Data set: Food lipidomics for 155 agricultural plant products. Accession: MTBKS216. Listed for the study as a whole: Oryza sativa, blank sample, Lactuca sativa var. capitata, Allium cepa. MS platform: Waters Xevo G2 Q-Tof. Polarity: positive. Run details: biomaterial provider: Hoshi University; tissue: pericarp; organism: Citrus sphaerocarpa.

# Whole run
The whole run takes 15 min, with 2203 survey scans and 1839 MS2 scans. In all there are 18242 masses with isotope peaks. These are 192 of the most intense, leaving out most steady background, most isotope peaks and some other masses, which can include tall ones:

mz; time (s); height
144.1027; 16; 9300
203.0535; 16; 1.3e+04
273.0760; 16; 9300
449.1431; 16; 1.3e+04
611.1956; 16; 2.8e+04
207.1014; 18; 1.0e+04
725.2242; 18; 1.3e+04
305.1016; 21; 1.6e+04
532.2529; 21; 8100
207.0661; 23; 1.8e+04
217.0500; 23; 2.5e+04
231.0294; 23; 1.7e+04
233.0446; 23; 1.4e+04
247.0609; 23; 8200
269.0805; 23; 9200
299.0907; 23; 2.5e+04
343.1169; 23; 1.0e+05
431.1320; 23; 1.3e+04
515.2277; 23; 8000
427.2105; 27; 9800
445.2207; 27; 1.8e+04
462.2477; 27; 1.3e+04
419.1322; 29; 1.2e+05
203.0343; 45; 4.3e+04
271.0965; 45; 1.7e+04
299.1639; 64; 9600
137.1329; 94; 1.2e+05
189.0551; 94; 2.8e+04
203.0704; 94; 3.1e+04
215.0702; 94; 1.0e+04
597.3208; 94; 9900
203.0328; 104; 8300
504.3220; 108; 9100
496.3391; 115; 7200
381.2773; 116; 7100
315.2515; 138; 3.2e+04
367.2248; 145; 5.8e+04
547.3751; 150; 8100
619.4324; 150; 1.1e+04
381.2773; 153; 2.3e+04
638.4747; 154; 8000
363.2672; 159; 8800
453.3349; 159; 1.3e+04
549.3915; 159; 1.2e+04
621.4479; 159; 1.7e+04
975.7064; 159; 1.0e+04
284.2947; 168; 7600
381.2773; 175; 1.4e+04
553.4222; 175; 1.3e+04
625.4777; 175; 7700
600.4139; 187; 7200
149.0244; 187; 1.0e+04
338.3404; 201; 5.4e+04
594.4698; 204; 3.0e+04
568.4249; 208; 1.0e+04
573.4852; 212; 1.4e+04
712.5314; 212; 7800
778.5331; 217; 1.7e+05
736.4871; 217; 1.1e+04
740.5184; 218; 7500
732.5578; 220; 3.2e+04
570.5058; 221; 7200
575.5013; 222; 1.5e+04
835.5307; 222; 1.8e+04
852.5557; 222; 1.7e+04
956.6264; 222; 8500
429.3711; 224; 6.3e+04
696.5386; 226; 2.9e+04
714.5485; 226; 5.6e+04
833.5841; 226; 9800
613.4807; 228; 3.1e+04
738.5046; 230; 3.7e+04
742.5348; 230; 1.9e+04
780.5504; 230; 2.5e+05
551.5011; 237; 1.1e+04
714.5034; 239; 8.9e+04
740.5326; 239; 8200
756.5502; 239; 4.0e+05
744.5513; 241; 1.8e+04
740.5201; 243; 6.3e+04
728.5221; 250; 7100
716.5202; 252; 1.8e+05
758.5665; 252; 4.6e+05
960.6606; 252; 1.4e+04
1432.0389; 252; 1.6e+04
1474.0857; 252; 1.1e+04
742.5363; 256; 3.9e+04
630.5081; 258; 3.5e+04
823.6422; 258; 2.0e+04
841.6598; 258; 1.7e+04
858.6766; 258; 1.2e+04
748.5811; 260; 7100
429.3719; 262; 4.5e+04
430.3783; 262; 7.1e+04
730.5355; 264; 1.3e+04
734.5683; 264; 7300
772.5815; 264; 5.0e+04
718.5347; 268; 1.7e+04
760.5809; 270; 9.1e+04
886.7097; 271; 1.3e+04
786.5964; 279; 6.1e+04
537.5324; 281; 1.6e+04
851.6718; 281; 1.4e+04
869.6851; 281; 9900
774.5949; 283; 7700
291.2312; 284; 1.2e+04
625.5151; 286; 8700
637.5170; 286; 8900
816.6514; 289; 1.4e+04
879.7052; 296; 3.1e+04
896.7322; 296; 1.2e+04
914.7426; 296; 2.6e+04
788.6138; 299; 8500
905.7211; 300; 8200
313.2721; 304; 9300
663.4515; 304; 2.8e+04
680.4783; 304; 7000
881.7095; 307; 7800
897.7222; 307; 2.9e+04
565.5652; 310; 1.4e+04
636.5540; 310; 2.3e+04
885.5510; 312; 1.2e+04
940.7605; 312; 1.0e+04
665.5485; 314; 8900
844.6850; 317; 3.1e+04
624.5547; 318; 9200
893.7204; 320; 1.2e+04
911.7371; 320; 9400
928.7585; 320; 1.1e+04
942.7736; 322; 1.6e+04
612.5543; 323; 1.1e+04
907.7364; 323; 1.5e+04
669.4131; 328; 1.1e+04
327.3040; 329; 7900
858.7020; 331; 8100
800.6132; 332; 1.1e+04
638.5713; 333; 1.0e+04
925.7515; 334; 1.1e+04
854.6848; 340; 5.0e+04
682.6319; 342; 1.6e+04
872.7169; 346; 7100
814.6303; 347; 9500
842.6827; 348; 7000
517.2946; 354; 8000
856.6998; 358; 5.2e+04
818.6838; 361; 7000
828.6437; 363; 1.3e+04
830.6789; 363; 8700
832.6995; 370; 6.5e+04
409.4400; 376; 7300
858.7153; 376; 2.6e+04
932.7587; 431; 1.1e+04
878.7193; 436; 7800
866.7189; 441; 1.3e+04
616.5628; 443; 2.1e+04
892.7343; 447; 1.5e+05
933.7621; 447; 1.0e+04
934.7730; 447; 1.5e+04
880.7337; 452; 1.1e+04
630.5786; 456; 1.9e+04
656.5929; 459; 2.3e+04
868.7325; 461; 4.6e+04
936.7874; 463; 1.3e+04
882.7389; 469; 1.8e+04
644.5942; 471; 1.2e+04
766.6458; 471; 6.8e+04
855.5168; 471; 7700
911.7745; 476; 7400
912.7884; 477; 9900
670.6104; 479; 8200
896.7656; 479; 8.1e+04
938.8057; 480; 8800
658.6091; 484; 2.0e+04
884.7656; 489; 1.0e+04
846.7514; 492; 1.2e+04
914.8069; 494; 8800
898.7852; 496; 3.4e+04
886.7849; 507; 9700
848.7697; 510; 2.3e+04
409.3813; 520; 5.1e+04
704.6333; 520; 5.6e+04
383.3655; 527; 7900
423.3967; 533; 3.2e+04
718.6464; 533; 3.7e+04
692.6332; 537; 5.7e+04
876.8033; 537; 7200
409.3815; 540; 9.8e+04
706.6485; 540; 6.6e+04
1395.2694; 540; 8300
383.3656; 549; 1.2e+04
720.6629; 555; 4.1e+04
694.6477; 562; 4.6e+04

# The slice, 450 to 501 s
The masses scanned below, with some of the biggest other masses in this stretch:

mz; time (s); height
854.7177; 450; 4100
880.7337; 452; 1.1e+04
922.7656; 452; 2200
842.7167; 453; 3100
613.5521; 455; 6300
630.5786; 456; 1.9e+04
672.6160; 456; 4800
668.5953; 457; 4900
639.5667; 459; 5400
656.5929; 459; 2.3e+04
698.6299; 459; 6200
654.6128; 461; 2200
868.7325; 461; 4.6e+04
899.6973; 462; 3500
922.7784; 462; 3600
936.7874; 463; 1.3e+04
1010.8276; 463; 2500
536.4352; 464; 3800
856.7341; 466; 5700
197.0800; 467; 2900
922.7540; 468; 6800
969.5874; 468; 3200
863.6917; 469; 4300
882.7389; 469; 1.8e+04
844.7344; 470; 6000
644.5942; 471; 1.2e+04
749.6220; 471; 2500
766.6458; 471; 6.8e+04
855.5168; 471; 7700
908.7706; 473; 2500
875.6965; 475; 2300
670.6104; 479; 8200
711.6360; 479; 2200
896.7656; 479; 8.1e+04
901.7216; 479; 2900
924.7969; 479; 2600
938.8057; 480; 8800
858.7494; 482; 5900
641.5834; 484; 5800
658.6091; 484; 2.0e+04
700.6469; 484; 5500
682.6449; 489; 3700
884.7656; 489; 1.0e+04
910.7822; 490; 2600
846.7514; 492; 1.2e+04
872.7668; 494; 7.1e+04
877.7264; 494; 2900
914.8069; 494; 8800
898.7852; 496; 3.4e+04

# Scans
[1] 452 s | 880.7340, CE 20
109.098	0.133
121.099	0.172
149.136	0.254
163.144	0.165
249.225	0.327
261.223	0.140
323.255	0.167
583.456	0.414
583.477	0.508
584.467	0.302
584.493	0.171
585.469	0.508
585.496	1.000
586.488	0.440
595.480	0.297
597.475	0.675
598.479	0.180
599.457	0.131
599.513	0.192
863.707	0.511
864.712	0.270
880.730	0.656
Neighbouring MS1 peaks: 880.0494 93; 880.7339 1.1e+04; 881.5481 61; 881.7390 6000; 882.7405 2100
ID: Neutral losses: NH3 to 863.707. By mass alone: 163.144 C7H19N2O2+.

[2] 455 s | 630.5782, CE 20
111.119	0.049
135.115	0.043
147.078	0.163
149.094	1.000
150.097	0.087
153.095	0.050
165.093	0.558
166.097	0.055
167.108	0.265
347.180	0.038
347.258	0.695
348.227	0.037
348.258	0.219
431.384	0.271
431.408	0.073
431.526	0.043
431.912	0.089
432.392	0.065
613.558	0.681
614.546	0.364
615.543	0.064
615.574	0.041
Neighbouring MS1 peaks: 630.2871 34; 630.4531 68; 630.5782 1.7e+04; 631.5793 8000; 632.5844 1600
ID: The ion is C41H76NO3+. A better scan would help confirm this.

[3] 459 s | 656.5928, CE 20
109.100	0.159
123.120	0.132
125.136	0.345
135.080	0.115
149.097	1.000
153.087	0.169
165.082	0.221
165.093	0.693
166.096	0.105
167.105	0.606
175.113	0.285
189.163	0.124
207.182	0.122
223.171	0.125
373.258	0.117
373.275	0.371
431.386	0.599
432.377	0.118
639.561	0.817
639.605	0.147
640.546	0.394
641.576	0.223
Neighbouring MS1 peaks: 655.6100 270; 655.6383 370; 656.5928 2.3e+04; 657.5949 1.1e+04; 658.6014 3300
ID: By mass alone: 149.097 C10H13O+.

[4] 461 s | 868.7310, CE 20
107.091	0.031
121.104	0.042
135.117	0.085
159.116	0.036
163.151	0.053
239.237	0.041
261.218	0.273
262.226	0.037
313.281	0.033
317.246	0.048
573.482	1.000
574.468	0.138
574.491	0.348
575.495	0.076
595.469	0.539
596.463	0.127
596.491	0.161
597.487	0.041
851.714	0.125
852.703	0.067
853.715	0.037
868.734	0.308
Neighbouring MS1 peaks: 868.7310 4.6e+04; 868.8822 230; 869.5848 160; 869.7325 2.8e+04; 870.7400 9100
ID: The ion is C55H98NO6+. A better scan would help confirm this.

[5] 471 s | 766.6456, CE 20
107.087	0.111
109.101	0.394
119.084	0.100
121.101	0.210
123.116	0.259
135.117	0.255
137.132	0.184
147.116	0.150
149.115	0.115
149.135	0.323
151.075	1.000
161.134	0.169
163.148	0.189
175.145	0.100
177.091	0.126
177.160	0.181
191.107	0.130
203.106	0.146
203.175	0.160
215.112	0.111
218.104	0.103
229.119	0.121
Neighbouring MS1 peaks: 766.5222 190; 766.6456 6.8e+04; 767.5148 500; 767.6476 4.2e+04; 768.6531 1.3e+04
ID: C53H84NO2+; most likely C53H80O2 as [M+NH4]+. No structure assigned.
Candidates for C53H80O2 [M+NH4]+, with the chance of each: Plastoquinone, CC(C)=CCCC(C)=CCCC(C)=CCCC(C)=CCCC(C)=CCCC(C)=CCCC(C)=CCCC(C)=CCCC(C)=CCC1=CC(=O)C(C)=C(C)C1=O 0.46; CC(C)=CCCC(C)=CCCC(C)=CCCC(C)=CCCC(C)=CCCC=C(C)CCC(C)=CCCC(C)=CCCC(C)=CCC1=CC(=O)C(C)=C(C)C1=O 0.04; something else 0.50
Peak formulas, by exact mass: 109.101 C8H13+; 121.101 C9H13+; 123.116 C9H15+; 135.117 C10H15+; 137.132 C10H17+; 147.116 C11H15+; 151.075 C9H11O2+; 161.134 C12H17+; 163.148 C12H19+; 177.091 C11H13O2+; 191.107 C12H15O2+; 203.106 C13H15O2+

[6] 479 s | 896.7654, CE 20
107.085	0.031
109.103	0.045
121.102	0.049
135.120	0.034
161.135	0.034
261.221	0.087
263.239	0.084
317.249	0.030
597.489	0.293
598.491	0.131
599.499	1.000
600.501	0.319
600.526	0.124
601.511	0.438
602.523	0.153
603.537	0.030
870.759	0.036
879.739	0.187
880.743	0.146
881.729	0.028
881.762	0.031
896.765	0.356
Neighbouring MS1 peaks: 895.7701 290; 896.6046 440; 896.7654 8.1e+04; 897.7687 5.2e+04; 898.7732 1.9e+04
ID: The ion is C57H102NO6+. Likely class: Glycerolipids.
Peak formulas, by exact mass: 121.102 C9H13+; 261.221 C18H29O+; 263.239 C18H31O+; 597.489 C39H65O4+; 599.499 C39H67O4+; 602.523 C39H70O4+•; 879.739 C57H99O6+ loss of NH3; 880.743 C56H98NO6+ loss of CH4; 896.765 C57H102NO6+ (precursor)

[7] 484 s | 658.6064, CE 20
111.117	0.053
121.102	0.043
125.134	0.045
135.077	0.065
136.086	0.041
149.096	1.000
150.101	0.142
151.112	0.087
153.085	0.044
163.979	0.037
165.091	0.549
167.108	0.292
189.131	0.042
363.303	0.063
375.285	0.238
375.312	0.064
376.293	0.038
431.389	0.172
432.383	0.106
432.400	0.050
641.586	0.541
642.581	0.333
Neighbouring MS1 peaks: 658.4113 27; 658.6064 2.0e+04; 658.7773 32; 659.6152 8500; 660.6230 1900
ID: The ion is C43H80NO3+.
Peak formulas, by exact mass: 111.117 C8H15+; 121.102 C9H13+; 149.096 C10H13O+; 151.112 C10H15O+; 165.091 C10H13O2+; 431.389 C29H51O2+; 432.383 C28H50NO2+; 641.586 C43H77O3+ loss of NH3; 642.581 C42H76NO3+ loss of CH4

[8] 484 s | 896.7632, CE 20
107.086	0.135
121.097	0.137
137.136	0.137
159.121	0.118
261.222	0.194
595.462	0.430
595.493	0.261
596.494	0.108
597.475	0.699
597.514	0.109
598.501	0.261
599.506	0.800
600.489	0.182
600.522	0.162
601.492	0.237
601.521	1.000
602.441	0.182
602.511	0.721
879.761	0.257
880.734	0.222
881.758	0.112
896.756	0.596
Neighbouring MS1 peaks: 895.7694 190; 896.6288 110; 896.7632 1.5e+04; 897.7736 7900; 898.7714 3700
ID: Precursor ion composition C57H102NO6+; no structure assigned.
Peak formulas, by exact mass: 107.086 C8H11+; 261.222 C18H29O+; 595.462 C38H61NO4+•; 595.493 C36H67O6+; 597.475 C38H63NO4+•; 597.514 C39H67NO3+•; 598.501 C35H68NO6+; 599.506 C39H67O4+; 600.522 C35H70NO6+; 601.521 C39H69O4+; 602.441 C36H60NO6+; 602.511 C38H68NO4+; 880.734 C56H98NO6+ loss of CH4

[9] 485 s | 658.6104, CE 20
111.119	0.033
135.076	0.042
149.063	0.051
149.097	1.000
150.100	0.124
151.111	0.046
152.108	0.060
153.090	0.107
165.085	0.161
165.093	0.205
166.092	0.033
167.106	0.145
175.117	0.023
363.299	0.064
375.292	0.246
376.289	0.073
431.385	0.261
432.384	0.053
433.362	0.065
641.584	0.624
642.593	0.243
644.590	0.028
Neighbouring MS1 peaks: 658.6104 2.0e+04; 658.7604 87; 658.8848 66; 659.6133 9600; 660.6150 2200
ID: The ion is C43H80NO3+. A better scan would help confirm this.

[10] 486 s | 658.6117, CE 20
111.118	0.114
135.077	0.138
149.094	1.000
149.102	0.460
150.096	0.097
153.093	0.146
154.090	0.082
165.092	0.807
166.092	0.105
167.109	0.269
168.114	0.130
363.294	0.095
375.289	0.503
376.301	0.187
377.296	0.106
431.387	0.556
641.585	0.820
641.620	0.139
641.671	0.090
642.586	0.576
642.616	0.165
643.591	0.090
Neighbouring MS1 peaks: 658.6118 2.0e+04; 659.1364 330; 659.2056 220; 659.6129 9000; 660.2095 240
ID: The ion is C43H80NO3+.
Peak formulas, by exact mass: 165.092 C10H13O2+; 375.289 C24H39O3+; 431.387 C29H51O2+; 641.585 C43H77O3+ loss of NH3; 642.586 C42H76NO3+ loss of CH4

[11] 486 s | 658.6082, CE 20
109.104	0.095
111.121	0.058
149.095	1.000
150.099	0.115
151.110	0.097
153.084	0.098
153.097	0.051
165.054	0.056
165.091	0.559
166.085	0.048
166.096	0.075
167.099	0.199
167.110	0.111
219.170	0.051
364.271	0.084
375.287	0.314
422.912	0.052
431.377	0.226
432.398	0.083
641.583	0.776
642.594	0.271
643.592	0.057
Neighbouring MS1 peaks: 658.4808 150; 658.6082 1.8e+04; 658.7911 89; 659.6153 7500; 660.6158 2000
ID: The ion is C43H80NO3+.
Peak formulas, by exact mass: 149.095 C10H13O+; 165.054 C9H9O3+; 165.091 C10H13O2+; 375.287 C24H39O3+; 431.377 C28H49NO2+•; 641.583 C43H77O3+ loss of NH3; 642.594 C43H78O3+•

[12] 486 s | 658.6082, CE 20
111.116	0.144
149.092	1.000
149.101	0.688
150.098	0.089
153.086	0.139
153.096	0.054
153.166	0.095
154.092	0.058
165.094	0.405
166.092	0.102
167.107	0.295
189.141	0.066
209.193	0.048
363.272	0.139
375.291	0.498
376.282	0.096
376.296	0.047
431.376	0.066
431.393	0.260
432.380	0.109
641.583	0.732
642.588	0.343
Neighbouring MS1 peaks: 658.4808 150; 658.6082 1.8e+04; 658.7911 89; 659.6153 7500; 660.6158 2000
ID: The ion is C43H80NO3+. A better scan would help confirm this. Much of the strong signal is not assigned to this ion.

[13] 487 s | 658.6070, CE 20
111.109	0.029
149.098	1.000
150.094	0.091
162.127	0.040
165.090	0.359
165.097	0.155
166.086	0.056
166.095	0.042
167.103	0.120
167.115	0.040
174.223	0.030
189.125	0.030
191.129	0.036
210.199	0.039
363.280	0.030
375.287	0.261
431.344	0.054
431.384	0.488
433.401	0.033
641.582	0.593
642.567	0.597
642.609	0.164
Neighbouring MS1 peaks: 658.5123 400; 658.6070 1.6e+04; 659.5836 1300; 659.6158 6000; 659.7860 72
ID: The ion is C43H80NO3+. A better scan would help confirm this. Much of the strong signal is not assigned to this ion.

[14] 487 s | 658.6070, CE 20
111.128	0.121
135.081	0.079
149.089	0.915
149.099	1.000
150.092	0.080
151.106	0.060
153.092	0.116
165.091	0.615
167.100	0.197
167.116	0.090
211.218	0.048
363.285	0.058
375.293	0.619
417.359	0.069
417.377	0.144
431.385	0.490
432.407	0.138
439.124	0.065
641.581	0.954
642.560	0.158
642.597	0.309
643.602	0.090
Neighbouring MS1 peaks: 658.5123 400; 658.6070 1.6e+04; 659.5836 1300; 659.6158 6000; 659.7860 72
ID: The ion is C43H80NO3+. A better scan would help confirm this. Much of the strong signal is not assigned to this ion.

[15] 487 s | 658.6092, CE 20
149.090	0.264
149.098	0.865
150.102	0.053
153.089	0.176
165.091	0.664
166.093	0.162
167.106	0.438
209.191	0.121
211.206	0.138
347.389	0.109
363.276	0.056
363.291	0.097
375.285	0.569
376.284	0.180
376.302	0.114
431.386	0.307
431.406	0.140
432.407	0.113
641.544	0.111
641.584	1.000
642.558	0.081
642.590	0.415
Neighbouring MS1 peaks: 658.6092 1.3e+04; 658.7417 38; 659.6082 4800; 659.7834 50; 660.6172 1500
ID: C43H80NO3+; most likely C43H76O3 as [M+NH4]+. No structure assigned.

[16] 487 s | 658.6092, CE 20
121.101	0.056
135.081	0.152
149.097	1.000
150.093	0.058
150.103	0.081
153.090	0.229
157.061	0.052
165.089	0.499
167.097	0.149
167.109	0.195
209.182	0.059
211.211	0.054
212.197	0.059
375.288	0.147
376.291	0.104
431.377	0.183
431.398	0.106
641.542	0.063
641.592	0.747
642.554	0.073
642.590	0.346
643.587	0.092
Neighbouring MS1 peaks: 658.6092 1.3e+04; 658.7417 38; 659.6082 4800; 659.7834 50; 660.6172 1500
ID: The ion is C43H80NO3+. A better scan would help confirm this.

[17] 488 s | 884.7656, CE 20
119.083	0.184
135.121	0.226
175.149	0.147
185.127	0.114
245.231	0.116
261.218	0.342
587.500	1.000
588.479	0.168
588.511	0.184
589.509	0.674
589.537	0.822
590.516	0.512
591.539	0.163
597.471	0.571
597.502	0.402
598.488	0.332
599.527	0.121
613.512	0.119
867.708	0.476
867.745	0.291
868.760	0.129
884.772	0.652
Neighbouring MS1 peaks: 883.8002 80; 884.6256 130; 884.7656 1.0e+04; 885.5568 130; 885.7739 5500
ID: The ion is C56H102NO6+. Likely class: Glycerolipids. A better scan would help confirm this.
Peak formulas, by exact mass: 175.149 C13H19+; 587.500 C38H67O4+; 588.511 C38H68O4+•; 589.509 C37H67NO4+•; 589.537 C35H73O6+; 590.516 C37H68NO4+; 867.745 C56H99O6+ loss of NH3; 884.772 C56H102NO6+ (precursor)

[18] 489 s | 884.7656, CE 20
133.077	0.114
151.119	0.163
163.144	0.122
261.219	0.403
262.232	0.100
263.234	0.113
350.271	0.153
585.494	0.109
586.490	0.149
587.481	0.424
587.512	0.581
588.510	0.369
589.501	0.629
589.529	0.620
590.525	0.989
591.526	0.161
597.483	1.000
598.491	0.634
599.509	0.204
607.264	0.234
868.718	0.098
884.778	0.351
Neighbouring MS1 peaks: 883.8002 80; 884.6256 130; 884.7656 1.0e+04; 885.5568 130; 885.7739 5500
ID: The ion is C56H102NO6+. A better scan would help confirm this.

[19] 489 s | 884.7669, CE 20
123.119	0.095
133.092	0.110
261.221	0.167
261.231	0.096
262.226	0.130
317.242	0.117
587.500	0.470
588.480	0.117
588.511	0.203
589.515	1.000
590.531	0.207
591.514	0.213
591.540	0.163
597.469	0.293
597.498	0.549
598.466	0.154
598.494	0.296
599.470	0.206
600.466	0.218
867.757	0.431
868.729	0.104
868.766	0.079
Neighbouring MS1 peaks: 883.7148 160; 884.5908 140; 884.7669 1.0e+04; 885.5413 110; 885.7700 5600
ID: The ion is C56H102NO6+. Likely class: Glycerolipids.
Peak formulas, by exact mass: 261.221 C18H29O+; 587.500 C38H67O4+; 588.511 C38H68O4+•; 589.515 C38H69O4+; 590.531 C38H70O4+•; 591.540 C41H69NO+•; 598.494 C39H66O4+•; 599.470 C38H63O5+; 600.466 C37H62NO5+

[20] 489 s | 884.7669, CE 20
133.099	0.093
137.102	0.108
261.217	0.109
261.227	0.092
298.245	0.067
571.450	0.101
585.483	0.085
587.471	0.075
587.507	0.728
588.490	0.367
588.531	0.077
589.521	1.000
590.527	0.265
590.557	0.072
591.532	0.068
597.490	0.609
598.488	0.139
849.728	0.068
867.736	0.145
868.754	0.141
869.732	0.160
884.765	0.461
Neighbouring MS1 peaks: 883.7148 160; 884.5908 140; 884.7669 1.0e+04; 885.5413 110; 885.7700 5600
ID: triacylglycerol; TG 53:5; C56H98O6; [M+NH4]+. Sum composition; the individual chains are not resolved.
Peak formulas, by exact mass: 587.471 C37H63O5+; 587.507 C38H67O4+; 589.521 C38H69O4+; 590.527 C38H70O4+•; 597.490 C39H65O4+; 849.728 C56H97O5+ loss of H2O + NH3; 868.754 C56H100O6+•; 884.765 C56H102NO6+ (precursor)

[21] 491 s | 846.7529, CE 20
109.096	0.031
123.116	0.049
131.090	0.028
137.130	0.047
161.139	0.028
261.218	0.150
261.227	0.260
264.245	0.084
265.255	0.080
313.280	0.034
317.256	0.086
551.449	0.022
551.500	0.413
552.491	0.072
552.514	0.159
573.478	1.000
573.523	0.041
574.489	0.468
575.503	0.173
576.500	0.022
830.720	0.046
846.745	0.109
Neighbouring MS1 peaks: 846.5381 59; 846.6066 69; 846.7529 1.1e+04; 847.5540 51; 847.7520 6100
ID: The ion is C53H100NO6+. Likely class: Glycerolipids.
Peak formulas, by exact mass: 551.500 C35H67O4+; 573.478 C36H63NO4+•; 573.523 C38H69O3+; 575.503 C37H67O4+; 830.720 C52H96NO6+ loss of CH4; 846.745 C53H100NO6+ (precursor)

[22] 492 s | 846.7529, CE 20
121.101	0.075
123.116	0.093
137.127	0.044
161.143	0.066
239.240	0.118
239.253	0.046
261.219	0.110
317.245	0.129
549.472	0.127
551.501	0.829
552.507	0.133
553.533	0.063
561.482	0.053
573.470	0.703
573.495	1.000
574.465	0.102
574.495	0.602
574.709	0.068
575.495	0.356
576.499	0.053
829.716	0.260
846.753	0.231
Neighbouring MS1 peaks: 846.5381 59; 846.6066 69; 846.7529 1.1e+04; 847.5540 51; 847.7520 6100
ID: The ion is C53H100NO6+. Likely class: Glycerolipids.
Peak formulas, by exact mass: 121.101 C9H13+; 123.116 C9H15+; 317.245 C21H33O2+; 549.472 C34H63NO4+•; 551.501 C35H67O4+; 553.533 C39H69O+; 574.495 C37H66O4+•; 846.753 C53H100NO6+ (precursor)

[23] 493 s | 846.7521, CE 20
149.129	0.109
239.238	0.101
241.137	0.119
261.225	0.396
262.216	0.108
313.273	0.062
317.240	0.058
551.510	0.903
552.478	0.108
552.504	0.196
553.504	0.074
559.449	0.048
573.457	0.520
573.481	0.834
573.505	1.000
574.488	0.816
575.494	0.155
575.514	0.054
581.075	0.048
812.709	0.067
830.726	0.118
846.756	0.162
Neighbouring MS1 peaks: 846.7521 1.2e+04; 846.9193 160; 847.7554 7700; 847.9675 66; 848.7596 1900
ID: C53H100NO6+; most likely C53H96O6 as [M+NH4]+. No structure assigned.

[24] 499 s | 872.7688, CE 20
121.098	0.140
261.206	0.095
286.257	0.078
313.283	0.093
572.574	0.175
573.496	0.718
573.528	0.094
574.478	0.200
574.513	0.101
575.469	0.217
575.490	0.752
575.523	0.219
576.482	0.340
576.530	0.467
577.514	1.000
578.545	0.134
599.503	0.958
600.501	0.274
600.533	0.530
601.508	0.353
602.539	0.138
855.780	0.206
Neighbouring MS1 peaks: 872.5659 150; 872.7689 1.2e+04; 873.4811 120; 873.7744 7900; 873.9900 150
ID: The ion is C55H102NO6+. Likely class: Glycerolipids.
Peak formulas, by exact mass: 261.206 C14H29O4+; 572.574 C39H74NO+; 573.528 C38H69O3+; 575.469 C36H63O5+; 575.490 C36H65NO4+•; 575.523 C34H71O6+; 578.545 C41H70O+•; 599.503 C39H67O4+; 600.501 C38H66NO4+; 601.508 C38H67NO4+•

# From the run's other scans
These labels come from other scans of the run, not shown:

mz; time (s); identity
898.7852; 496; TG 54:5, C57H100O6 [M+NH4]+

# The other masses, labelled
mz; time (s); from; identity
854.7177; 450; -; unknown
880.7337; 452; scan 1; unknown
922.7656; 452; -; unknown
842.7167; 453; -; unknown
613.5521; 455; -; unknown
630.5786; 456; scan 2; probably C41H76NO3+
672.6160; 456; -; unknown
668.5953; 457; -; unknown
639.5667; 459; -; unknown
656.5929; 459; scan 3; unknown
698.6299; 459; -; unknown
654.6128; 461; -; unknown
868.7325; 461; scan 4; probably C55H98NO6+
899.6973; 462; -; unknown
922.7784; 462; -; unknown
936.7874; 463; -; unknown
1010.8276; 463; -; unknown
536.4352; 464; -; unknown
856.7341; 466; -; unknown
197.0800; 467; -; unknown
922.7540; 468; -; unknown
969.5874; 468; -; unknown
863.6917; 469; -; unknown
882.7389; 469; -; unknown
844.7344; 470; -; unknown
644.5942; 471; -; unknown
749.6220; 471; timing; probably [M+H]+ of the molecule that gives 766.6458 (C53H80O2)
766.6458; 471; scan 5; probably C53H80O2 [M+NH4]+
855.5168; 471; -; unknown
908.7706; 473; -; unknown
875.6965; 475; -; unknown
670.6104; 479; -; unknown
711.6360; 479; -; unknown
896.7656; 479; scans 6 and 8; C57H102NO6+
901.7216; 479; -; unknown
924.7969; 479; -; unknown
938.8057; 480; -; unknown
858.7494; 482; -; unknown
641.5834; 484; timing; probably [M+H]+ of the molecule that gives 658.6091 (C43H76O3)
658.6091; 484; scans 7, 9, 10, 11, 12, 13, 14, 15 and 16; probably C43H76O3 [M+NH4]+
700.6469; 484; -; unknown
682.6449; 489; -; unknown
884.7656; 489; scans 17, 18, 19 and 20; TG 53:5, C56H98O6 [M+NH4]+
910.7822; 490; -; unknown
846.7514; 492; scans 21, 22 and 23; probably C53H96O6 [M+NH4]+
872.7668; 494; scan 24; C55H102NO6+
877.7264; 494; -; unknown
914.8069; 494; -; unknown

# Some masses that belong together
- At 471 s, 2 masses probably come from one molecule, C53H80O2: 766.6458 [M+NH4]+ and 749.6220 [M+H]+.
- At 484 s, 2 masses probably come from one molecule, C43H76O3: 658.6091 [M+NH4]+ and 641.5834 [M+H]+.